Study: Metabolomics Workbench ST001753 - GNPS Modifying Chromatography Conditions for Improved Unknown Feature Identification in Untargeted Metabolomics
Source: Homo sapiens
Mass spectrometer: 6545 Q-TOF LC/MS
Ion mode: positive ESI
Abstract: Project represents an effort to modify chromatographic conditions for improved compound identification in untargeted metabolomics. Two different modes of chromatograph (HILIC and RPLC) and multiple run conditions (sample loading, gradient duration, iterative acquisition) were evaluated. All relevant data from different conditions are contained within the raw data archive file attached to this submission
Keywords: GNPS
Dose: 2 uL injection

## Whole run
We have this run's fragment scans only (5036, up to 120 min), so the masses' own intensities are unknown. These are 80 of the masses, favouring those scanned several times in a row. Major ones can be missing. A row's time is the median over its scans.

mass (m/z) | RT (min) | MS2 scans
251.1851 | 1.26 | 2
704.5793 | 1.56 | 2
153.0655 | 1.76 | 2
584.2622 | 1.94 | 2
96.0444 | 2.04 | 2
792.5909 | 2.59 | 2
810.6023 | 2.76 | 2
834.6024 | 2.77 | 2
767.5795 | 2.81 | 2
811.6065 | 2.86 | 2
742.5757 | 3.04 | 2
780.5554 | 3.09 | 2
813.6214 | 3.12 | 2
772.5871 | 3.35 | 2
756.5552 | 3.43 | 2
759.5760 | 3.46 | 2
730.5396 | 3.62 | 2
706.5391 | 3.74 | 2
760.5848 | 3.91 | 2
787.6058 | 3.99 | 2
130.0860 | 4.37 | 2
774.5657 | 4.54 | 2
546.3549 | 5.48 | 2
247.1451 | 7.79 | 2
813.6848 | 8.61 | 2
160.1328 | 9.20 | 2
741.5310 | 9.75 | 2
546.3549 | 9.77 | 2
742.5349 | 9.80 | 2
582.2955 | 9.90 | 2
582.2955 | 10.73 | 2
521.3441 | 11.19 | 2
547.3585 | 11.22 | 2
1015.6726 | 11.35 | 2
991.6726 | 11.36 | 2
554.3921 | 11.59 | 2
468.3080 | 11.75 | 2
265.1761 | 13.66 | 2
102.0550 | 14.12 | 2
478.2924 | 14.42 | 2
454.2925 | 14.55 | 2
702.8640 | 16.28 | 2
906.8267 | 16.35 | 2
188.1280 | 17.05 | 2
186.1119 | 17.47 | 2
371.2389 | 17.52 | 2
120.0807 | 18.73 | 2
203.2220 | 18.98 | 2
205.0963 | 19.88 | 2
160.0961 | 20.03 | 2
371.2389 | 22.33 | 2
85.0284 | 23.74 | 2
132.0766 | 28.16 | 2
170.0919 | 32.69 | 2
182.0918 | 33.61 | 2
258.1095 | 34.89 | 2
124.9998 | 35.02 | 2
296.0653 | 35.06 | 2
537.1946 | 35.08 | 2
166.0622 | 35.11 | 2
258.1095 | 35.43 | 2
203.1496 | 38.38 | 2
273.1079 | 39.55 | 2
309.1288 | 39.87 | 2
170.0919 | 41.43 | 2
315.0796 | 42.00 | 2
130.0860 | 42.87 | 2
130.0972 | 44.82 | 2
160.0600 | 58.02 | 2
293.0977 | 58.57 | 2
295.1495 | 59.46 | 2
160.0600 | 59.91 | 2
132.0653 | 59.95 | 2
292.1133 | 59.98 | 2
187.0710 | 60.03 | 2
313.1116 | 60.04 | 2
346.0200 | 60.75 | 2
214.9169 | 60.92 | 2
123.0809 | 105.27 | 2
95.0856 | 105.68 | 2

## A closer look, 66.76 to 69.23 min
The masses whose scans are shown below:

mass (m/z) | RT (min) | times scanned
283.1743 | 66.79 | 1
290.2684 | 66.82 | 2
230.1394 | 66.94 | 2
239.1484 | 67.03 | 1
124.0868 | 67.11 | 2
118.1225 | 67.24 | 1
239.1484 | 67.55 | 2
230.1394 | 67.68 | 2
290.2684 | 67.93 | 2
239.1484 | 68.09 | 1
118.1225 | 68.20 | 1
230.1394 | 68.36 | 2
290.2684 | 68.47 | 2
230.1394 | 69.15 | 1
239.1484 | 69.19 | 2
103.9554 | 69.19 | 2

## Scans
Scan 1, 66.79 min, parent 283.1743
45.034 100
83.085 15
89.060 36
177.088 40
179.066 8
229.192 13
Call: Tentative composition C12H27O7+. The call may need more than this one scan.

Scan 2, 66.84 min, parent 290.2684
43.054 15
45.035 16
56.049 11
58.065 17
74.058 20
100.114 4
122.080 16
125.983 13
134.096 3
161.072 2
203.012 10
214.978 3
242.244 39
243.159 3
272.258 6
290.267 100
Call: The ion is C16H36NO3+. A better scan would help confirm this.

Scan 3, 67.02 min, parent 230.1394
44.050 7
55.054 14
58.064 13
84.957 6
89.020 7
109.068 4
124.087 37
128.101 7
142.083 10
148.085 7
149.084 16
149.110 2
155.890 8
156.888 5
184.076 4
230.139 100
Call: The ion is C12H16N5+. A better scan would help confirm this.

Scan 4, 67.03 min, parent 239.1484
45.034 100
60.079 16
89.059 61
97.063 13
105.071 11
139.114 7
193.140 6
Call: [M+H]+ of C10H22O6, probably pentaethylene glycol, OCCOCCOCCOCCOCCO. Likely class: Organooxygen compounds. A better scan would help confirm this.
Ranked candidates for C10H22O6 [M+H]+:
- pentaethylene glycol, OCCOCCOCCOCCOCCO 0.76
- not listed 0.24
Peaks:
- 45.034: C2H5O+
- 89.059: C4H9O2+ (piece *CCOCCO)

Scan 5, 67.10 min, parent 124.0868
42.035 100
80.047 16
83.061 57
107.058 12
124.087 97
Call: The ion is C6H10N3+. A better scan would help confirm this.

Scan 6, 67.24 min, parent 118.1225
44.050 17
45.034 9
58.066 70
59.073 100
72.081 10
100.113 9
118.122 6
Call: [M+H]+ of C6H15NO, probably N,N-Diethylethanolamine, CCN(CC)CCO. Likely class: Organonitrogen compounds.
Ranked candidates for C6H15NO [M+H]+:
- N,N-Diethylethanolamine, CCN(CC)CCO 0.80
- not listed 0.20
Peaks:
- 44.050: C2H6N+ (loss of C4H10O)
- 45.034: C2H5O+ (loss of C4H11N)
- 58.066: C3H8N+ (loss of C3H8O)
- 72.081: C4H10N+ (loss of C2H6O)
- 118.122: C6H16NO+ (precursor)

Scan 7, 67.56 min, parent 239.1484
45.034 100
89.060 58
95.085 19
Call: Likely pentaethylene glycol, OCCOCCOCCOCCOCCO or a close isomer (C10H22O6, [M+H]+). Likely class: Organooxygen compounds.
Ranked candidates for C10H22O6 [M+H]+:
- pentaethylene glycol, OCCOCCOCCOCCOCCO 0.33
- not listed 0.67
Peaks:
- 45.034: C2H5O+
- 89.060: C4H9O2+
- 95.085: C7H11+

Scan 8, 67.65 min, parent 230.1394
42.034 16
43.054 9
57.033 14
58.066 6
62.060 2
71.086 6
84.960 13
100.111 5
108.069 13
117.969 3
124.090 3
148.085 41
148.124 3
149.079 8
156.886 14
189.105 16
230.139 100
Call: Tentative composition C12H16N5+. A better scan would help confirm this.

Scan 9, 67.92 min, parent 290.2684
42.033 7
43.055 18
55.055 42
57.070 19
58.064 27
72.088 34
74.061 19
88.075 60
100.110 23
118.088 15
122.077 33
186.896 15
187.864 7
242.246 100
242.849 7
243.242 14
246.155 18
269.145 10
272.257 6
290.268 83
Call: Tentative composition C16H36NO3+.

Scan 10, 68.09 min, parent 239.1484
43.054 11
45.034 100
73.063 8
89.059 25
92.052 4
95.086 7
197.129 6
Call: [M+H]+ of C10H22O6; best candidate, uncertain: pentaethylene glycol, OCCOCCOCCOCCOCCO. Likely class: Organooxygen compounds. A better scan would help confirm this.
Ranked candidates for C10H22O6 [M+H]+:
- pentaethylene glycol, OCCOCCOCCOCCOCCO 0.61
- not listed 0.39
Peaks:
- 43.054: C3H7+
- 45.034: C2H5O+
- 89.059: C4H9O2+
- 95.086: C7H11+

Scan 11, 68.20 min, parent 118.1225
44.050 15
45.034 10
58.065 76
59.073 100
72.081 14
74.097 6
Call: [M+H]+ of C6H15NO, probably N,N-Diethylethanolamine, CCN(CC)CCO. Likely class: Organonitrogen compounds.
Ranked candidates for C6H15NO [M+H]+:
- N,N-Diethylethanolamine, CCN(CC)CCO 0.80
- not listed 0.20
Peaks:
- 44.050: C2H6N+ (loss of C4H10O)
- 45.034: C2H5O+ (loss of C4H11N)
- 58.065: C3H8N+ (loss of C3H8O)
- 72.081: C4H10N+ (loss of C2H6O)
- 74.097: C4H12N+ (loss of C2H4O)

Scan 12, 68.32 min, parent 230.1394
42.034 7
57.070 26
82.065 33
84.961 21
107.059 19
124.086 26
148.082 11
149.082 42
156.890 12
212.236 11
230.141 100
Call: Tentative composition C12H16N5+.
Peaks:
- 42.034: C2H4N+
- 57.070: C4H9+
- 82.065: C5H8N+
- 124.086: C6H10N3+
- 149.082: C7H9N4+ (loss of C5H7N)
- 230.141: C12H16N5+ (precursor)

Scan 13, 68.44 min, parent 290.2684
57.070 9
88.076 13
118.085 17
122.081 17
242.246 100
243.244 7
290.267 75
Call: C16H36NO3+; most likely C16H35NO3 as [M+H]+. No structure assigned. Likely class: Organonitrogen compounds.
Ranked candidates for C16H35NO3 [M+H]+:
- N,N-bis(2-hydroxyethyl)dodecan-1-amine oxide, CCCCCCCCCCCC[N+]([O-])(CCO)CCO 0.46
- not listed 0.54
Peaks:
- 57.070: C4H9+
- 88.076: C4H10NO+
- 118.085: C5H12NO2+
- 122.081: C4H12NO3+
- 242.246: C15H32NO+ (loss of CH4O2)
- 290.267: C16H36NO3+ (precursor)

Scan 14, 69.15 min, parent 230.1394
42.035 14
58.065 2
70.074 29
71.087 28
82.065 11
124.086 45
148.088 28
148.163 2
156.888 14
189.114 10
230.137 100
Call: By mass alone: 124.086 C6H10N3+, 82.065 C5H8N+, 42.035 C2H4N+.

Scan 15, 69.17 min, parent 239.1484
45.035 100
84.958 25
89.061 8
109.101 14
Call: The ion is C10H23O6+. A better scan would help confirm this.

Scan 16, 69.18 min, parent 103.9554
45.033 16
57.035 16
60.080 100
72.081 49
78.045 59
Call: No confident match or formula.

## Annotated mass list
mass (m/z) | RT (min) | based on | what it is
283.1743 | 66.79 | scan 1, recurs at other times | tentatively C12H27O7+ (perhaps background, or a peak's tail)
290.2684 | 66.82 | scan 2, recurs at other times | probably C16H36NO3+ (perhaps background, or a peak's tail)
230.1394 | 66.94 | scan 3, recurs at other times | probably C12H16N5+ (perhaps background, or a peak's tail)
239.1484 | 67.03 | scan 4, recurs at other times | likely pentaethylene glycol, C10H22O6 [M+H]+, usually a lab contaminant (perhaps background, or a peak's tail)
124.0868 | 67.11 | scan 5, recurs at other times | probably C6H10N3+ (perhaps background, or a peak's tail)
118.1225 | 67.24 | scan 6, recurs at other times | likely N,N-Diethylethanolamine, C6H15NO [M+H]+, usually a lab contaminant (perhaps background, or a peak's tail)
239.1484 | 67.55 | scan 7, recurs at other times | likely pentaethylene glycol or an isomer, C10H22O6 [M+H]+, usually a lab contaminant (perhaps background, or a peak's tail)
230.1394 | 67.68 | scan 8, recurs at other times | tentatively C12H16N5+ (perhaps background, or a peak's tail)
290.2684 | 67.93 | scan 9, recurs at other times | tentatively C16H36NO3+ (perhaps background, or a peak's tail)
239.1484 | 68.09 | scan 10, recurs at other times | tentatively pentaethylene glycol, C10H22O6 [M+H]+, usually a lab contaminant (perhaps background, or a peak's tail)
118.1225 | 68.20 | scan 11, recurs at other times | likely N,N-Diethylethanolamine, C6H15NO [M+H]+, usually a lab contaminant (perhaps background, or a peak's tail)
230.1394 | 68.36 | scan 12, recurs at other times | tentatively C12H16N5+ (perhaps background, or a peak's tail)
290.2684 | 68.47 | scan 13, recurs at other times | probably C16H35NO3 [M+H]+ (perhaps background, or a peak's tail)
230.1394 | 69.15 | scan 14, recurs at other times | unknown (perhaps background, or a peak's tail)
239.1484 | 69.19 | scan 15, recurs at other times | probably C10H23O6+ (perhaps background, or a peak's tail)
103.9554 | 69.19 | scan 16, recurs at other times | unknown (perhaps background, or a peak's tail)